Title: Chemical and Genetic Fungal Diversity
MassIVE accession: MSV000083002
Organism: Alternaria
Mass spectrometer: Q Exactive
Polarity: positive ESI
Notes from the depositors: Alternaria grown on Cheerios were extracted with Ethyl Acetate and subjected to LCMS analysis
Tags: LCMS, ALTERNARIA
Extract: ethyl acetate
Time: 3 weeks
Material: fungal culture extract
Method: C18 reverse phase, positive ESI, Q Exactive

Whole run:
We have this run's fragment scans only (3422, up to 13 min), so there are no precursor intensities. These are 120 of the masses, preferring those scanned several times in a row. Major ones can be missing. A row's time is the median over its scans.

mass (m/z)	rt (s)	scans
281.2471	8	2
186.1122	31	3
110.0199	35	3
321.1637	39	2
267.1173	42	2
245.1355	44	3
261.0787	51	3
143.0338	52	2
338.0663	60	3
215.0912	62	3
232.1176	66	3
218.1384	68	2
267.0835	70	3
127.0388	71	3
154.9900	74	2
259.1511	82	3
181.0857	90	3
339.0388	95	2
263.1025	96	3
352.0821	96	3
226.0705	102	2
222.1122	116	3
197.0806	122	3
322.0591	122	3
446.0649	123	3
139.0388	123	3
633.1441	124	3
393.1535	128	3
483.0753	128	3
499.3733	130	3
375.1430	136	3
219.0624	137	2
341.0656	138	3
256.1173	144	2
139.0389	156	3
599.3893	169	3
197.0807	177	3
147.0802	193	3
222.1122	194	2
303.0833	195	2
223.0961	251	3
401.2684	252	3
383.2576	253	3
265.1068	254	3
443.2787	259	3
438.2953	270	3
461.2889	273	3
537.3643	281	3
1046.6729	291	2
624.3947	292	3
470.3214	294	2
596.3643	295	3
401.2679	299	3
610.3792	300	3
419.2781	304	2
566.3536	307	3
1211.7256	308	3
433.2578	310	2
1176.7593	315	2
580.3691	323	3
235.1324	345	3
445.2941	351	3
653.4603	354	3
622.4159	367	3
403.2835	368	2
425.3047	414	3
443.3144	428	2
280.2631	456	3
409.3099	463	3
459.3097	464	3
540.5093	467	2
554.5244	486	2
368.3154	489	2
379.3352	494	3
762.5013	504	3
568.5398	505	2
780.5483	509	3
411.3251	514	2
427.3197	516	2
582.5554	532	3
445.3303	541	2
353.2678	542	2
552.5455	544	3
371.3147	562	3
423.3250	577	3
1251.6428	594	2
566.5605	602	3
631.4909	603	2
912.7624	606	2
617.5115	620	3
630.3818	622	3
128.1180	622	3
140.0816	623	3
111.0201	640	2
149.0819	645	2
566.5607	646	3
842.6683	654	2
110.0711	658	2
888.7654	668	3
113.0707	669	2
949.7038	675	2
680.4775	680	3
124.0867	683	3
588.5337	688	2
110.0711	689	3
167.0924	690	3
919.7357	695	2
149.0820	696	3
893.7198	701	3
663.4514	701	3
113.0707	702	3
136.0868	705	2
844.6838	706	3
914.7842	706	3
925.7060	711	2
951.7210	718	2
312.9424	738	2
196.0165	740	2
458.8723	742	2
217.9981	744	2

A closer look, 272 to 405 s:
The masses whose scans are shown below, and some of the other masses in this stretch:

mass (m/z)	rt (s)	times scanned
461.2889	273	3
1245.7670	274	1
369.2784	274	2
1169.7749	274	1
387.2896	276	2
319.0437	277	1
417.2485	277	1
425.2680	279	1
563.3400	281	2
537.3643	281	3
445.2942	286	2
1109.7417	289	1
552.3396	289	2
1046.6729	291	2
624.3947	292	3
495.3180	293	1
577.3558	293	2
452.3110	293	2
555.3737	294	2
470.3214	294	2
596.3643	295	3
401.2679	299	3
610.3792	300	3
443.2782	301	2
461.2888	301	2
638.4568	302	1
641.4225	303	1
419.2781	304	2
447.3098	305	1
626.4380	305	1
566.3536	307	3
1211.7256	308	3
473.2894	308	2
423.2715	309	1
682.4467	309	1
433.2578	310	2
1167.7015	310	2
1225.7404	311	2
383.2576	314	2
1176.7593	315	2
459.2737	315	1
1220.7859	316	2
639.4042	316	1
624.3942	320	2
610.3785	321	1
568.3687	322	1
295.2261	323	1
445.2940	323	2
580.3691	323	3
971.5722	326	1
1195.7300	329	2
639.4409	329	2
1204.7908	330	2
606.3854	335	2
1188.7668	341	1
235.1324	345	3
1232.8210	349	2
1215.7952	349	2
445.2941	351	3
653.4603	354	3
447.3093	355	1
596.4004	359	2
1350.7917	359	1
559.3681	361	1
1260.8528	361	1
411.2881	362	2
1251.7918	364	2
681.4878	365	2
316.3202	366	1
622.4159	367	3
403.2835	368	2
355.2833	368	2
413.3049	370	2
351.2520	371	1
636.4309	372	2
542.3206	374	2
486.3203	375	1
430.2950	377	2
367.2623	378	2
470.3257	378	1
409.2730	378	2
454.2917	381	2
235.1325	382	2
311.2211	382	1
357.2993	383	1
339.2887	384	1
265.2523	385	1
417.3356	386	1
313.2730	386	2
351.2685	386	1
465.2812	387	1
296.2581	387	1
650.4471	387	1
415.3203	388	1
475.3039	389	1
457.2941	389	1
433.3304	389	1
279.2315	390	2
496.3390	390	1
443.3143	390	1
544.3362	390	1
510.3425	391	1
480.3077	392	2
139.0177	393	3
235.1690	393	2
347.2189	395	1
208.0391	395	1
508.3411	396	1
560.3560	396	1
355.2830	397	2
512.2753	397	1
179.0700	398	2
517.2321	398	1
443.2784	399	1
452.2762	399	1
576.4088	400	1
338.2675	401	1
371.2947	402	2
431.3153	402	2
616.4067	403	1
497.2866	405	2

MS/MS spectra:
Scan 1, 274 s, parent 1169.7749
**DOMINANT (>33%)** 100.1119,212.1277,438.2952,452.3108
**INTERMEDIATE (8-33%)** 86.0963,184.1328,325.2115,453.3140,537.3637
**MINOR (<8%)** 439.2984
Low-mass fragments fit 100.1119 C6H14N+, 86.0963 C5H12N+. No confident formula. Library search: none.

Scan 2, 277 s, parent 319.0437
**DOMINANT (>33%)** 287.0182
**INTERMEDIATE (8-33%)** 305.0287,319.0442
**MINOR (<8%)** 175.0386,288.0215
[M+H]+ of C15H10O8; a weak lead is Lateropyrone, COC(=O)c1oc(=O)c2c(O)c3c(=O)cc(C)oc3cc2c1O or something close to it.
Possible structures for C15H10O8 [M+H]+ (probability): Lateropyrone, COC(=O)c1oc(=O)c2c(O)c3c(=O)cc(C)oc3cc2c1O (0.43); COC(=O)c1c(C)c2c(=O)cc(O)c3c(O)oc(O)c(c1=O)c32 (0.15); something else (0.42)
Annotated peaks: m/z 175.0386 C10H7O3+ loss of C5H4O5; m/z 305.0287 C14H9O8+ loss of CH2; m/z 319.0442 precursor

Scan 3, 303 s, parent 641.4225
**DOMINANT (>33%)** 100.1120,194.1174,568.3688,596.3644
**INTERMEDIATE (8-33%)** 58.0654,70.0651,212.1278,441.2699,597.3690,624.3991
Likely formula C31H53N5O8 ([M+NH4]+, ion C31H57N6O8+). Likely class: Peptidomimetics.
Annotated peaks: m/z 58.0654 C3H8N+; m/z 70.0651 C4H8N+; m/z 100.1120 C6H14N+; m/z 194.1174 C11H16NO2+; m/z 212.1278 C11H18NO3+; m/z 441.2699 C21H37N4O6+; m/z 568.3688 C28H50N5O7+ loss of C3H7NO; m/z 596.3644 C29H50N5O8+ loss of C2H7N

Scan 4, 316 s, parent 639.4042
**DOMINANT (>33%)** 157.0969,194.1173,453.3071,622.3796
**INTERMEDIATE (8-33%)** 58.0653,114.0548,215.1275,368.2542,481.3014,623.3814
Level 3: related to the [M+NH4]+ ion of Destruxin B, CCC(C)C1NC(=O)C2CCCN2C(=O)C(CC(C)C)OC(=O)CCNC(=O)C(C)N(C)C(=O)C(C(C)C)N(C)C1=O, with +CO (+27.9949 Da). (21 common, 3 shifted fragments) Ion C31H55N6O8+, neutral C31H51N5O8. The link is tentative.
Annotated peaks: m/z 58.0653 C3H8N+; m/z 114.0548 C5H8NO2+; m/z 157.0969 C7H13N2O2+; m/z 194.1173 C11H16NO2+; m/z 368.2542 C19H34N3O4+; m/z 453.3071 C23H41N4O5+ loss of C8H14N2O3; m/z 481.3014 C24H41N4O6+ loss of C7H14N2O2; m/z 622.3796 C31H52N5O8+ loss of NH3

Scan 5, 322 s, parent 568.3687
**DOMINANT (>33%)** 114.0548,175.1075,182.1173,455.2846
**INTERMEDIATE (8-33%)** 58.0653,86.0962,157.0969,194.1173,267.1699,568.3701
Likely formula C28H49N5O7 ([M+H]+, ion C28H50N5O7+). Likely class: Peptidomimetics.
Annotated peaks: m/z 58.0653 C3H8N+; m/z 86.0962 C5H12N+; m/z 114.0548 C5H8NO2+; m/z 157.0969 C7H13N2O2+; m/z 175.1075 C7H15N2O3+; m/z 182.1173 C10H16NO2+; m/z 194.1173 C11H16NO2+; m/z 267.1699 C14H23N2O3+; m/z 455.2846 C22H39N4O6+ loss of C6H11NO; m/z 568.3701 precursor

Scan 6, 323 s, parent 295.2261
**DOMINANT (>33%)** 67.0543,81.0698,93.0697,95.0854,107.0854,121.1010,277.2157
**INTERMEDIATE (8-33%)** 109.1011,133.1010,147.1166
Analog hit: FA 18:3 | [M+H-H2O]+ | delta +34.0055 | +H2O2. (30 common, 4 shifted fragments) Ion formula C18H31O3+. Most simply two hydroxyls across a double bond, position undetermined. The scaffold is a hypothesis.
Annotated peaks: m/z 67.0543 C5H7+; m/z 81.0698 C6H9+; m/z 93.0697 C7H9+; m/z 95.0854 C7H11+; m/z 107.0854 C8H11+ loss of C10H20O3; m/z 109.1011 C8H13+ loss of C10H18O3; m/z 121.1010 C9H13+ loss of C9H18O3; m/z 133.1010 C10H13+ loss of C8H18O3; m/z 147.1166 C11H15+ loss of C7H16O3; m/z 277.2157 C18H29O2+ loss of H2O

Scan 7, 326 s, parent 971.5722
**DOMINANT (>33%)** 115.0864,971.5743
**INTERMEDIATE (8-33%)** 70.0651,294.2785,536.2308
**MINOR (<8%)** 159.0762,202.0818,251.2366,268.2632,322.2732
Likely formula C44H78N10O14 ([M+H]+, ion C44H79N10O14+). Likely class: Peptidomimetics.
Annotated peaks: m/z 70.0651 C4H8N+; m/z 115.0864 C5H11N2O+; m/z 159.0762 C6H11N2O3+; m/z 202.0818 C7H12N3O4+; m/z 251.2366 C17H31O+; m/z 268.2632 C17H34NO+; m/z 294.2785 C19H36NO+; m/z 322.2732 C20H36NO2+; m/z 536.2308 C19H34N7O11+; m/z 971.5743 precursor

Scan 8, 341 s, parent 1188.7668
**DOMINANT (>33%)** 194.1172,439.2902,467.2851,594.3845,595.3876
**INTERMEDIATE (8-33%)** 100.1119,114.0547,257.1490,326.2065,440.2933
Tentative composition C60H103N10O14+. What was isolated is the M+1 isotope of that ion.

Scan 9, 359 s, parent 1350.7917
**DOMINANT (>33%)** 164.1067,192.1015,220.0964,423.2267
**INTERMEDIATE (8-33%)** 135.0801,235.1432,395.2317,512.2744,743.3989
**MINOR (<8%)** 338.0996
Low-mass fragments fit 164.1067 C10H14NO+, 135.0801 C9H11O+. No confident formula. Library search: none.

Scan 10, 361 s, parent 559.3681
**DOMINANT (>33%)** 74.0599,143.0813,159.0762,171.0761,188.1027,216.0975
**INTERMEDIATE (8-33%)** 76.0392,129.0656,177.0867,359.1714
Likely formula C27H50N4O8 ([M+H]+, ion C27H51N4O8+). Likely class: Carboxylic acids and derivatives.
Annotated peaks: m/z 74.0599 C3H8NO+; m/z 76.0392 C2H6NO2+; m/z 129.0656 C5H9N2O2+; m/z 143.0813 C6H11N2O2+; m/z 159.0762 C6H11N2O3+; m/z 171.0761 C7H11N2O3+; m/z 177.0867 C6H13N2O4+; m/z 188.1027 C7H14N3O3+; m/z 216.0975 C8H14N3O4+

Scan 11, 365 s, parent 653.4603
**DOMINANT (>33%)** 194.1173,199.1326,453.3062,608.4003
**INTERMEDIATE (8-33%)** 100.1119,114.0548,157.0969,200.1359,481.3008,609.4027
Tentative composition C33H61N6O7+.
Annotated peaks: m/z 100.1119 C6H14N+; m/z 114.0548 C5H8NO2+; m/z 157.0969 C7H13N2O2+; m/z 194.1173 C11H16NO2+; m/z 199.1326 C11H19O3+; m/z 453.3062 C23H41N4O5+; m/z 481.3008 C24H41N4O6+ loss of C9H20N2O; m/z 608.4003 C31H54N5O7+ loss of C2H7N

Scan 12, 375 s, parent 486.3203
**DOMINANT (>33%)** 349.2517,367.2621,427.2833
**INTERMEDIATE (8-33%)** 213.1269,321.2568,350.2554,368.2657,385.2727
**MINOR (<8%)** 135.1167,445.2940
Tentative composition C29H44NO5+.
Annotated peaks: m/z 135.1167 C10H15+; m/z 213.1269 C15H17O+; m/z 321.2568 C24H33+ loss of C5H11NO5; m/z 349.2517 C25H33O+ loss of C4H11NO4; m/z 367.2621 C25H35O2+ loss of C4H9NO3; m/z 385.2727 C25H37O3+ loss of C4H7NO2; m/z 427.2833 C27H39O4+ loss of C2H5NO; m/z 445.2940 C27H41O5+ loss of C2H3N

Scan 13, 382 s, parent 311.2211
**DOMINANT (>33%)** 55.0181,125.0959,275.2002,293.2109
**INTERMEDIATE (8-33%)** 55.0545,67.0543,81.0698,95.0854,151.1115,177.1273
The ion is C18H31O4+.
Annotated peaks: m/z 55.0181 C3H3O+; m/z 55.0545 C4H7+; m/z 67.0543 C5H7+; m/z 81.0698 C6H9+; m/z 95.0854 C7H11+; m/z 125.0959 C8H13O+ loss of C10H18O3; m/z 151.1115 C10H15O+ loss of C8H16O3; m/z 177.1273 C12H17O+ loss of C6H14O3; m/z 275.2002 C18H27O2+ loss of 2 H2O; m/z 293.2109 C18H29O3+ loss of H2O

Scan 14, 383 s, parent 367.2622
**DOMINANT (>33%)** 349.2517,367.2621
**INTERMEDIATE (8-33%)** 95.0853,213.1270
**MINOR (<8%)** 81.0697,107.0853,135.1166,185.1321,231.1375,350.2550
The ion is C25H35O2+. Likely class: Prenol lipids.
Annotated peaks: m/z 81.0697 C6H9+; m/z 95.0853 C7H11+; m/z 107.0853 C8H11+; m/z 135.1166 C10H15+; m/z 185.1321 C14H17+ loss of C11H18O2; m/z 213.1270 C15H17O+ loss of C10H18O; m/z 231.1375 C15H19O2+ loss of C10H16; m/z 349.2517 C25H33O+ loss of H2O; m/z 367.2621 precursor

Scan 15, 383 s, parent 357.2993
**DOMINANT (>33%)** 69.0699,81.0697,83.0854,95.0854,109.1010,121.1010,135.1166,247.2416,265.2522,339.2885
MG 18:1, C21H40O4, [M+H]+ (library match). Double-bond position and branching are not determined. Compound class: monoacylglycerol.
Annotated peaks: m/z 69.0699 C5H9+; m/z 81.0697 C6H9+; m/z 83.0854 C6H11+; m/z 95.0854 C7H11+; m/z 109.1010 C8H13+; m/z 121.1010 C9H13+; m/z 135.1166 C10H15+; m/z 247.2416 C18H31+; m/z 265.2522 C18H33O+ loss of C3H8O3; m/z 339.2885 C21H39O3+ loss of H2O

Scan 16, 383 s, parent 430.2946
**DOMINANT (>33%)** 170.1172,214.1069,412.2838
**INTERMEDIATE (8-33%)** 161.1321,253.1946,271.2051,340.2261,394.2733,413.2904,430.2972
Level 3: C26H39NO4 | [M+H]+ | CCC(C)c1c(O)c(C(=O)C2C3C(C)CC(C)CC3C=CC2C2(C)OC2C)c(O)n1C or isomer.
Annotated peaks: m/z 161.1321 C12H17+; m/z 170.1172 C9H16NO2+; m/z 214.1069 C10H16NO4+; m/z 340.2261 C22H30NO2+ loss of C4H10O2; m/z 394.2733 C26H36NO2+ loss of 2 H2O; m/z 412.2838 C26H38NO3+ loss of H2O; m/z 430.2972 precursor

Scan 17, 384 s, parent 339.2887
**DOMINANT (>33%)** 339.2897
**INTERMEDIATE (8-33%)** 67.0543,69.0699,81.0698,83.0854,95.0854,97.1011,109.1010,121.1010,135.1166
Appears at about the same time as scan 15, and the two masses fit one molecule, C21H40O4, as [M+H]+ there and [M+H-H2O]+ here. So this ion is probably C21H39O3+.
Annotated peaks: m/z 67.0543 C5H7+; m/z 69.0699 C5H9+; m/z 81.0698 C6H9+; m/z 83.0854 C6H11+; m/z 95.0854 C7H11+; m/z 97.1011 C7H13+; m/z 109.1010 C8H13+; m/z 121.1010 C9H13+; m/z 135.1166 C10H15+; m/z 339.2897 precursor

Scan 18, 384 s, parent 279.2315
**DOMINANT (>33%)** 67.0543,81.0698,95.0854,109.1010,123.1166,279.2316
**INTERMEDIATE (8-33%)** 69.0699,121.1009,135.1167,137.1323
The ion is C18H31O2+. Likely class: Fatty Acyls.
Annotated peaks: m/z 67.0543 C5H7+; m/z 69.0699 C5H9+; m/z 81.0698 C6H9+ loss of C12H22O2; m/z 95.0854 C7H11+ loss of C11H20O2; m/z 109.1010 C8H13+ loss of C10H18O2; m/z 121.1009 C9H13+ loss of C9H18O2; m/z 123.1166 C9H15+ loss of C9H16O2; m/z 135.1167 C10H15+ loss of C8H16O2; m/z 137.1323 C10H17+ loss of C8H14O2; m/z 279.2316 precursor

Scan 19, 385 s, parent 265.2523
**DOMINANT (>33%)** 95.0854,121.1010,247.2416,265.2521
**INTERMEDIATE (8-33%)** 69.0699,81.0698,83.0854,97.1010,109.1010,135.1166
The ion is C18H33O+. Likely class: Fatty Acyls.
Annotated peaks: m/z 69.0699 C5H9+ loss of C13H24O; m/z 81.0698 C6H9+ loss of C12H24O; m/z 83.0854 C6H11+ loss of C12H22O; m/z 95.0854 C7H11+ loss of C11H22O; m/z 97.1010 C7H13+ loss of C11H20O; m/z 109.1010 C8H13+ loss of C10H20O; m/z 121.1010 C9H13+ loss of C9H20O; m/z 135.1166 C10H15+ loss of C8H18O; m/z 247.2416 C18H31+ loss of H2O; m/z 265.2521 precursor

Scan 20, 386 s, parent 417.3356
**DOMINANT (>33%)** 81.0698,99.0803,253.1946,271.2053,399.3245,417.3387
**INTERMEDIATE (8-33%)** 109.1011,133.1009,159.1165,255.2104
Level 3: related to the [M+H]+ ion of zymosterone, CC(C)=CCCC(C)C1CCC2C3=C(CCC21C)C1(C)CCC(=O)CC1CC3, with +H2O2 (+34.0055 Da). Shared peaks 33, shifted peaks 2. That gives C27H44O3 ([M+H]+). The formula is firmer than the structure.
Annotated peaks: m/z 81.0698 C6H9+; m/z 99.0803 C6H11O+; m/z 109.1011 C8H13+; m/z 133.1009 C10H13+; m/z 159.1165 C12H15+; m/z 255.2104 C19H27+ loss of C8H18O3; m/z 271.2053 C19H27O+ loss of C8H18O2; m/z 399.3245 C27H43O2+ loss of H2O; m/z 417.3387 precursor

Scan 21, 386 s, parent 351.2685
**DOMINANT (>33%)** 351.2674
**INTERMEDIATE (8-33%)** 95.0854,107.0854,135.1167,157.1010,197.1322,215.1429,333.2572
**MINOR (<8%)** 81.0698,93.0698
Tentative composition C25H35O+.
Annotated peaks: m/z 81.0698 C6H9+; m/z 93.0698 C7H9+; m/z 95.0854 C7H11+; m/z 107.0854 C8H11+; m/z 135.1167 C10H15+; m/z 157.1010 C12H13+ loss of C13H22O; m/z 197.1322 C15H17+ loss of C10H18O; m/z 215.1429 C15H19O+ loss of C10H16; m/z 333.2572 C25H33+ loss of H2O; m/z 351.2674 precursor

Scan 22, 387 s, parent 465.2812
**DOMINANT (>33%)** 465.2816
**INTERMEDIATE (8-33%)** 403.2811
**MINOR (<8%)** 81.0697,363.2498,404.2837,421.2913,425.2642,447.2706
Likely formula C24H42O7 ([M+Na]+, ion C24H42NaO7+).
Annotated peaks: m/z 81.0697 C6H9+; m/z 363.2498 C20H36NaO4+ loss of C4H6O3; m/z 403.2811 C23H40NaO4+ loss of CH2O3; m/z 421.2913 C23H42NaO5+ loss of CO2; m/z 447.2706 C24H40NaO6+ loss of H2O; m/z 465.2816 precursor

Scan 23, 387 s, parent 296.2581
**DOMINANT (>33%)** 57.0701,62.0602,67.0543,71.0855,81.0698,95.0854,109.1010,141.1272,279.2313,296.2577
[M+H]+ of NAE 16:2, C18H33NO2 (rule-based lipid annotation).
Annotated peaks: m/z 57.0701 C4H9+; m/z 62.0602 C2H8NO+; m/z 67.0543 C5H7+; m/z 71.0855 C5H11+; m/z 81.0698 C6H9+; m/z 95.0854 C7H11+; m/z 109.1010 C8H13+ loss of C10H21NO2; m/z 141.1272 C9H17O+ loss of C9H17NO; m/z 279.2313 C18H31O2+ loss of NH3; m/z 296.2577 precursor

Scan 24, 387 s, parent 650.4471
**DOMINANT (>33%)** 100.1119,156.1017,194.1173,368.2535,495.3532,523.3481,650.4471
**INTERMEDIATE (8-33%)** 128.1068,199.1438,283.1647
Likely formula C34H59N5O7 ([M+H]+, ion C34H60N5O7+). Likely class: Peptidomimetics.
Annotated peaks: m/z 100.1119 C6H14N+; m/z 128.1068 C7H14NO+; m/z 156.1017 C8H14NO2+; m/z 194.1173 C11H16NO2+; m/z 199.1438 C10H19N2O2+; m/z 283.1647 C14H23N2O4+; m/z 368.2535 C19H34N3O4+; m/z 495.3532 C26H47N4O5+ loss of C8H13NO2; m/z 523.3481 C27H47N4O6+ loss of C7H13NO; m/z 650.4471 precursor

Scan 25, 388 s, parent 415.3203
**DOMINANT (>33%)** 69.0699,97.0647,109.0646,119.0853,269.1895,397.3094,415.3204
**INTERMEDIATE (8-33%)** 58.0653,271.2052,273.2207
The ion is C27H43O3+. Likely class: Steroids and steroid derivatives.
Annotated peaks: m/z 69.0699 C5H9+; m/z 97.0647 C6H9O+; m/z 109.0646 C7H9O+; m/z 119.0853 C9H11+; m/z 269.1895 C19H25O+ loss of C8H18O2; m/z 271.2052 C19H27O+ loss of C8H16O2; m/z 273.2207 C19H29O+ loss of C8H14O2; m/z 397.3094 C27H41O2+ loss of H2O; m/z 415.3204 precursor

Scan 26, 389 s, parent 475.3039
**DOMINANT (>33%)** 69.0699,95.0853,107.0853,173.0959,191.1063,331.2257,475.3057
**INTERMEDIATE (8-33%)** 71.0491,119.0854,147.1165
The ion is C28H43O6+.
Annotated peaks: m/z 69.0699 C5H9+; m/z 71.0491 C4H7O+; m/z 95.0853 C7H11+; m/z 107.0853 C8H11+; m/z 119.0854 C9H11+; m/z 147.1165 C11H15+; m/z 173.0959 C12H13O+; m/z 191.1063 C12H15O2+; m/z 331.2257 C21H31O3+ loss of C7H12O3; m/z 475.3057 precursor

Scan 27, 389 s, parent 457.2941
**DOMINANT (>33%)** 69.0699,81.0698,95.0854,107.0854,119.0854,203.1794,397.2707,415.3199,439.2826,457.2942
The ion is C28H41O5+. Likely class: Prenol lipids.
Annotated peaks: m/z 69.0699 C5H9+; m/z 81.0698 C6H9+; m/z 95.0854 C7H11+; m/z 107.0854 C8H11+; m/z 119.0854 C9H11+; m/z 203.1794 C15H23+; m/z 439.2826 C28H39O4+ loss of H2O; m/z 457.2942 precursor

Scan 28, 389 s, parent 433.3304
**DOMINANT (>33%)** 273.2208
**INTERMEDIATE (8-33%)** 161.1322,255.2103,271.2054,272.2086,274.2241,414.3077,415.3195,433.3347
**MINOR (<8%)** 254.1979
Likely formula C27H44O4 ([M+H]+, ion C27H45O4+).
Annotated peaks: m/z 161.1322 C12H17+; m/z 255.2103 C19H27+ loss of C8H18O4; m/z 271.2054 C19H27O+ loss of C8H18O3; m/z 273.2208 C19H29O+ loss of C8H16O3; m/z 415.3195 C27H43O3+ loss of H2O; m/z 433.3347 precursor

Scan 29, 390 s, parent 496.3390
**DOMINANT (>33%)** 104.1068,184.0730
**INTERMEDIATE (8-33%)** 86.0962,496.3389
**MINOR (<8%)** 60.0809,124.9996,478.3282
Fragments are those of a lysophosphatidylcholine. Mass fits LPC 16:0, C24H50NO7P, as [M+H]+.
Annotated peaks: m/z 60.0809 C3H10N+; m/z 86.0962 C5H12N+; m/z 104.1068 C5H14NO+; m/z 124.9996 C2H6O4P+; m/z 184.0730 C5H15NO4P+; m/z 478.3282 C24H49NO6P+ loss of H2O; m/z 496.3389 precursor

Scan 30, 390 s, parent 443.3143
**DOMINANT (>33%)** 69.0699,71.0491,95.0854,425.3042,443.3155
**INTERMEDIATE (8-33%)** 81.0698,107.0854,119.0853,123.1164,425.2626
Likely formula C28H42O4 ([M+H]+, ion C28H43O4+).
Annotated peaks: m/z 69.0699 C5H9+; m/z 71.0491 C4H7O+; m/z 81.0698 C6H9+; m/z 95.0854 C7H11+; m/z 107.0854 C8H11+; m/z 119.0853 C9H11+; m/z 123.1164 C9H15+; m/z 425.3042 C28H41O3+ loss of H2O; m/z 443.3155 precursor

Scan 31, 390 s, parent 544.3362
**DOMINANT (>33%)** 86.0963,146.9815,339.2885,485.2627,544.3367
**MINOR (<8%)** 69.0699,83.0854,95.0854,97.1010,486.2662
[M+Na]+ of LPC 18:1, C26H52NO7P.
Annotated peaks: m/z 69.0699 C5H9+; m/z 83.0854 C6H11+; m/z 86.0963 C5H12N+; m/z 95.0854 C7H11+; m/z 97.1010 C7H13+; m/z 146.9815 C2H5NaO4P+; m/z 339.2885 C21H39O3+; m/z 485.2627 C23H43NaO7P+ loss of C3H9N; m/z 544.3367 precursor

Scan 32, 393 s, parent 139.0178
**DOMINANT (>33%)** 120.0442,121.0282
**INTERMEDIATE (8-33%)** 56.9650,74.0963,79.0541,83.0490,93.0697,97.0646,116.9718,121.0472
Probably not a sample metabolite as such: calcium adduct ion, CaC4H7N2O+. This scan alone may not settle the call.

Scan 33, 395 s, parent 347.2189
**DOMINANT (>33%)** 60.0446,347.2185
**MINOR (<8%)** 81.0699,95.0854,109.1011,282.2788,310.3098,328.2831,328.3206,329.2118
The ion is C19H32NaO4+. Another ion of the same compound would help confirm this.

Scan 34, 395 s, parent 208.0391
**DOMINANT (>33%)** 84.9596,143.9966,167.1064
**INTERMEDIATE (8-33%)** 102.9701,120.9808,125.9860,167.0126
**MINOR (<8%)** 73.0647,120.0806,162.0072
Probably not a sample metabolite as such: calcium adduct ion, CaC7H10N3O2+.

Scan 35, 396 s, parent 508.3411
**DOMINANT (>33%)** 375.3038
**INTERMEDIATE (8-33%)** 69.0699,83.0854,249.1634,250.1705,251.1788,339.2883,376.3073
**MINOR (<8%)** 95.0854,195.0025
Tentative composition C32H46NO4+. This scan alone may not settle the call.
Annotated peaks: m/z 69.0699 C5H9+; m/z 83.0854 C6H11+; m/z 95.0854 C7H11+; m/z 249.1634 C19H21+; m/z 250.1705 C19H22+•; m/z 251.1788 C19H23+; m/z 339.2883 C21H39O3+ loss of C11H7NO; m/z 375.3038 C28H39+ loss of C4H7NO4

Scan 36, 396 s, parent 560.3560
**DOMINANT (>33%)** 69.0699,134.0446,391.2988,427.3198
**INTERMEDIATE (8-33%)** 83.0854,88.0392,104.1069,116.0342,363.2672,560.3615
Likely formula C32H49NO7 ([M+H]+, ion C32H50NO7+).
Annotated peaks: m/z 69.0699 C5H9+; m/z 83.0854 C6H11+; m/z 88.0392 C3H6NO2+; m/z 104.1069 C5H14NO+; m/z 116.0342 C4H6NO3+; m/z 134.0446 C4H8NO4+; m/z 363.2672 C26H35O+ loss of C6H15NO6; m/z 391.2988 C28H39O+ loss of C4H11NO6; m/z 427.3198 C28H43O3+ loss of C4H7NO4; m/z 560.3615 precursor

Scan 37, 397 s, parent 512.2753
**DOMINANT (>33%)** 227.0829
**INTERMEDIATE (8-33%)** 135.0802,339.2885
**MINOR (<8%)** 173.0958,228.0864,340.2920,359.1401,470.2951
Likely formula C27H39ClO6 ([M+NH4]+, ion C27H43ClNO6+). Likely class: Benzene and substituted derivatives.
Possible structures for C27H39ClO6 [M+NH4]+ (probability): CCCCOCCOCC(O)COc1ccc(C(C)(C)c2ccc(OCC(O)CCl)cc2)cc1 (in silico) (0.19); something else (0.81)
Annotated peaks: m/z 135.0802 C9H11O+; m/z 173.0958 C12H13O+; m/z 227.0829 C12H16ClO2+; m/z 339.2885 C21H39O3+ loss of C6H4ClNO3

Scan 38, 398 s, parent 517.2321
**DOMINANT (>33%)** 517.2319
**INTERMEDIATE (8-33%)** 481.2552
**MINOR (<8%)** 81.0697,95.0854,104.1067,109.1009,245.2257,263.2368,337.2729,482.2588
Elutes with scan 37, and together they fit one molecule, C27H39ClO6, as [M+NH4]+ there and [M+Na]+ here. The ion is then C27H39ClNaO6+.
Annotated peaks: m/z 81.0697 C6H9+; m/z 95.0854 C7H11+; m/z 109.1009 C8H13+; m/z 245.2257 C18H29+; m/z 263.2368 C18H31O+; m/z 337.2729 C21H37O3+ loss of C6H2ClNaO3; m/z 481.2552 C27H38NaO6+ loss of HCl; m/z 517.2319 precursor

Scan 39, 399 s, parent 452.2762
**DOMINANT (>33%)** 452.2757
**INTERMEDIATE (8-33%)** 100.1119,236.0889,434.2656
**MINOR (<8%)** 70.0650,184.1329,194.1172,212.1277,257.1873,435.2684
[M+Na]+ of C26H39NO4; probably Antibiotic PF 1052, CCC(C)C1C(=O)C(=C(O)C2C3C(C)CC(C)CC3C=CC2C2(C)OC2C)C(=O)N1C or a near isomer.
Possible structures for C26H39NO4 [M+Na]+ (probability): Antibiotic PF 1052, CCC(C)C1C(=O)C(=C(O)C2C3C(C)CC(C)CC3C=CC2C2(C)OC2C)C(=O)N1C (0.31); CC(C)CC1C(=O)C(=C(O)C2C3C(C)CC(C)CC3C=CC2C2(C)OC2C)C(=O)N1C (0.04); Myceliothermophin F, CC=C(C)C1C(C)=CC2(C)CC(C)(O)CCC2C1C(=O)C1=CC(O)(CC(C)C)NC1=O (0.03); something else (0.62)
Annotated peaks: m/z 70.0650 C4H8N+; m/z 100.1119 C6H14N+; m/z 184.1329 C10H18NO2+; m/z 194.1172 C11H16NO2+; m/z 212.1277 C11H18NO3+; m/z 236.0889 C10H15NNaO4+; m/z 257.1873 C16H26NaO+ loss of C10H13NO3; m/z 434.2656 C26H37NNaO3+ loss of H2O; m/z 452.2757 precursor

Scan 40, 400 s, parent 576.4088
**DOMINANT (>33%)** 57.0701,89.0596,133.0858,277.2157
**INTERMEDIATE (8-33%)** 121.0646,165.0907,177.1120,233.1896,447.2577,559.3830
Tentatively Anapoe-X-114, CC(C)(C)CC(C)(C)c1ccc(OCCOCCOCCOCCOCCOCCOCCOCCO)cc1 (C30H54O9, [M+NH4]+).
Possible structures for C30H54O9 [M+NH4]+ (probability): Anapoe-X-114, CC(C)(C)CC(C)(C)c1ccc(OCCOCCOCCOCCOCCOCCOCCOCCO)cc1 (0.54); CCCCCCCCc1ccc(OCCOCCOCCOCCOCCOCCOCCOCCO)cc1 (0.11); something else (0.35)
Annotated peaks: m/z 57.0701 C4H9+; m/z 89.0596 C4H9O2+; m/z 121.0646 C8H9O+; m/z 133.0858 C6H13O3+; m/z 165.0907 C10H13O2+; m/z 177.1120 C8H17O4+; m/z 233.1896 C16H25O+; m/z 277.2157 C18H29O2+; m/z 447.2577 C22H39O9+ loss of C8H19N; m/z 559.3830 C30H55O9+ loss of NH3

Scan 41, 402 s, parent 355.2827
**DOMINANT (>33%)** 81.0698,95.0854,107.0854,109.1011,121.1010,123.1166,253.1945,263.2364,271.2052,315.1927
Likely formula C21H38O4 ([M+H]+, ion C21H39O4+).
Annotated peaks: m/z 81.0698 C6H9+; m/z 95.0854 C7H11+; m/z 107.0854 C8H11+; m/z 109.1011 C8H13+; m/z 121.1010 C9H13+; m/z 123.1166 C9H15+; m/z 253.1945 C19H25+; m/z 263.2364 C18H31O+ loss of C3H8O3; m/z 271.2052 C19H27O+

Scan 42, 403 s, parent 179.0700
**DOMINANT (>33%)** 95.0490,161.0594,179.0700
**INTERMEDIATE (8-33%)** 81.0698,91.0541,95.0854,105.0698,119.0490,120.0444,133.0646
Likely formula C10H10O3 ([M+H]+, ion C10H11O3+).
Annotated peaks: m/z 81.0698 C6H9+ loss of C4H2O3; m/z 91.0541 C7H7+ loss of C3H4O3; m/z 95.0490 C6H7O+ loss of C4H4O2; m/z 95.0854 C7H11+ loss of C3O3; m/z 105.0698 C8H9+ loss of C2H2O3; m/z 119.0490 C8H7O+ loss of C2H4O2; m/z 133.0646 C9H9O+ loss of CH2O2; m/z 161.0594 C10H9O2+ loss of H2O; m/z 179.0700 precursor

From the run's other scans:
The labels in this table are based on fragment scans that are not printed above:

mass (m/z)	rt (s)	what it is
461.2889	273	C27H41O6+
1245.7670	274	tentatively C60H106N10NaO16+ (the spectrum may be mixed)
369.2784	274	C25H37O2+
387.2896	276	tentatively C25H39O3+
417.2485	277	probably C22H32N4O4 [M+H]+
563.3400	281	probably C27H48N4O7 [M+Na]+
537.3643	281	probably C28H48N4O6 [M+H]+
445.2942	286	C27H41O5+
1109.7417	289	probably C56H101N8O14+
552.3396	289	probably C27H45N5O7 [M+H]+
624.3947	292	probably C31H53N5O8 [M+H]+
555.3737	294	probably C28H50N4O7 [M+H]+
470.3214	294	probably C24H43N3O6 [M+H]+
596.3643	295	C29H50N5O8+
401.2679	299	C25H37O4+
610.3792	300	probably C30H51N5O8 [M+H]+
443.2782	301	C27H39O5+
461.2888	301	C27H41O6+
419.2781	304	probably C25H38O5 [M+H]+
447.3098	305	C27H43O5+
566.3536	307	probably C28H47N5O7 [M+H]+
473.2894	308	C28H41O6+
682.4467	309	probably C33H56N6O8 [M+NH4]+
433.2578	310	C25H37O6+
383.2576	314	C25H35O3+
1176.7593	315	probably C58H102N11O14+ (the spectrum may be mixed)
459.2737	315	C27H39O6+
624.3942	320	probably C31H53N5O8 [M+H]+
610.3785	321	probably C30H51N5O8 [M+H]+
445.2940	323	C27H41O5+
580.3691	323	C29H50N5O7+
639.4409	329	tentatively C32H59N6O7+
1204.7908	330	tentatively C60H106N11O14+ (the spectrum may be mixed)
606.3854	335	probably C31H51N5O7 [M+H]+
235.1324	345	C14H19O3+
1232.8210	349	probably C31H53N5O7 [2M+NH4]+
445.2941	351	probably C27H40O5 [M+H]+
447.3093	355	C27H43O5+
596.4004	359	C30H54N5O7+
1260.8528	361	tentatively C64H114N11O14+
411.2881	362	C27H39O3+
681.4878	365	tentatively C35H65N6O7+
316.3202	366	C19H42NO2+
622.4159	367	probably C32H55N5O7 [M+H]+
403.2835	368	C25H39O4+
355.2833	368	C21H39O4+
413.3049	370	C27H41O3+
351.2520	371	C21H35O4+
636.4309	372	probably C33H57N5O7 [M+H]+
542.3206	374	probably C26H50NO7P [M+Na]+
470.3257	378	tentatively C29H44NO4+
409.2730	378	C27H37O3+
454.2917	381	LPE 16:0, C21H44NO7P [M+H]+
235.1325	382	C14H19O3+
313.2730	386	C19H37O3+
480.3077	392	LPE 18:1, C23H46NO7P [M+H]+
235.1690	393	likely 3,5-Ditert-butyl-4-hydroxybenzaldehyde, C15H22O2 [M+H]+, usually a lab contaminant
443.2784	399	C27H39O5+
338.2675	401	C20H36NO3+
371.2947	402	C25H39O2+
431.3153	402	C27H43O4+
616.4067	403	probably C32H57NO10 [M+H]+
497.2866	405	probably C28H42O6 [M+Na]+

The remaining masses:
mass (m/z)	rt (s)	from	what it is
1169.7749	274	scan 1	unknown
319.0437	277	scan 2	tentatively Lateropyrone or an isomer, C15H10O8 [M+H]+
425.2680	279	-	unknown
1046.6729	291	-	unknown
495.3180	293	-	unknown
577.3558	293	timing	probably [M+Na]+ of the molecule that gives 555.3737 (C28H50N4O7)
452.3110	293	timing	probably [M+H-H2O]+ of the molecule that gives 470.3214 (C24H43N3O6)
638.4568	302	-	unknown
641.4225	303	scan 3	probably C31H53N5O8 [M+NH4]+
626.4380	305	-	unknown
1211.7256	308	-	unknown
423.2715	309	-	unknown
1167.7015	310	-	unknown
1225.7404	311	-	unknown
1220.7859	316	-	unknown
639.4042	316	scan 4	probably C31H51N5O8 [M+NH4]+
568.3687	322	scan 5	probably C28H49N5O7 [M+H]+
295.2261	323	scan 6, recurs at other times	C18H31O3+ (perhaps background, or a peak's tail)
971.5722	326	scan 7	probably C44H78N10O14 [M+H]+
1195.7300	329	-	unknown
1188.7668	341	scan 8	perhaps an isotope peak of C60H103N10O14+
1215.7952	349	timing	probably [2M+H]+ of the molecule that gives 1232.8210 (C31H53N5O7)
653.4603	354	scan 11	tentatively C33H61N6O7+
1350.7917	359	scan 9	unknown
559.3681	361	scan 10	probably C27H50N4O8 [M+H]+
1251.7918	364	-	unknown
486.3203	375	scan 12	tentatively C29H44NO5+
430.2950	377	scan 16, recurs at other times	tentatively CCC(C)c1c(O)c(C(=O)C2C3C(C)CC(C)CC3C=CC2C2(C)OC2C)c(O)n1C or an isomer, C26H39NO4 [M+H]+ (perhaps background, or a peak's tail)
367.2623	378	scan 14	C25H35O2+
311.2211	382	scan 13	C18H31O4+
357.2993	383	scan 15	putatively MG 18:1, C21H40O4 [M+H]+
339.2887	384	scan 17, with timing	probably [M+H-H2O]+ of the molecule that gives 357.2993 (putatively MG 18:1)
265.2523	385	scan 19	C18H33O+
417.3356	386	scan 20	probably C27H44O3 [M+H]+
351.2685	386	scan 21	tentatively C25H35O+
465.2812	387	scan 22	probably C24H42O7 [M+Na]+
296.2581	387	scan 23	NAE 16:2, C18H33NO2 [M+H]+
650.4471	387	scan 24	probably C34H59N5O7 [M+H]+
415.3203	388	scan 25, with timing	probably [M+H-H2O]+ of the molecule that gives 433.3304 (C27H44O4)
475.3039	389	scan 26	C28H43O6+
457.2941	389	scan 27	C28H41O5+
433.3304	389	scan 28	probably C27H44O4 [M+H]+
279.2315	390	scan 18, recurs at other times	C18H31O2+ (perhaps background, or a peak's tail)
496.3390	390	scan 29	LPC 16:0, C24H50NO7P [M+H]+
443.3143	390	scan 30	probably C28H42O4 [M+H]+
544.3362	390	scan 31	LPC 18:1, C26H52NO7P [M+Na]+
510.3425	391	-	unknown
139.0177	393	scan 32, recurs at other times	probably a calcium adduct ion (perhaps background, or a peak's tail)
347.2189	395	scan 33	probably C19H32NaO4+
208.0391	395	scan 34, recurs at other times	probably a calcium adduct ion (perhaps background, or a peak's tail)
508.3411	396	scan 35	tentatively C32H46NO4+
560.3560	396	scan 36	probably C32H49NO7 [M+H]+
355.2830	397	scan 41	probably C21H38O4 [M+H]+
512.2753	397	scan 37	probably C27H39ClO6 [M+NH4]+
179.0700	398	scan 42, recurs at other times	probably C10H10O3 [M+H]+ (perhaps background, or a peak's tail)
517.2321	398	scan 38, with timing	probably [M+Na]+ of the molecule that gives 512.2753 (C27H39ClO6)
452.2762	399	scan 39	likely Antibiotic PF 1052 or an isomer, C26H39NO4 [M+Na]+
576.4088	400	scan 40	tentatively Anapoe-X-114, C30H54O9 [M+NH4]+, usually a lab contaminant

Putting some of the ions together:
- At 294 s, 2 masses probably come from one molecule, C28H50N4O7: 555.3737 [M+H]+ and 577.3558 [M+Na]+.
- At 294 s, 2 masses probably come from one molecule, C24H43N3O6: 470.3214 [M+H]+ and 452.3110 [M+H-H2O]+.
- At 349 s, 2 masses probably come from one molecule, C31H53N5O7: 1232.8210 [2M+NH4]+ and 1215.7952 [2M+H]+.
- At 383 s, 2 masses probably come from one molecule, putatively MG 18:1 (C21H40O4): 357.2993 [M+H]+ and 339.2887 [M+H-H2O]+.
- At 389 s, 2 masses probably come from one molecule, C27H44O4: 433.3304 [M+H]+ and 415.3203 [M+H-H2O]+.
- At 397 s, 2 masses probably come from one molecule, C27H39ClO6: 512.2753 [M+NH4]+ and 517.2321 [M+Na]+.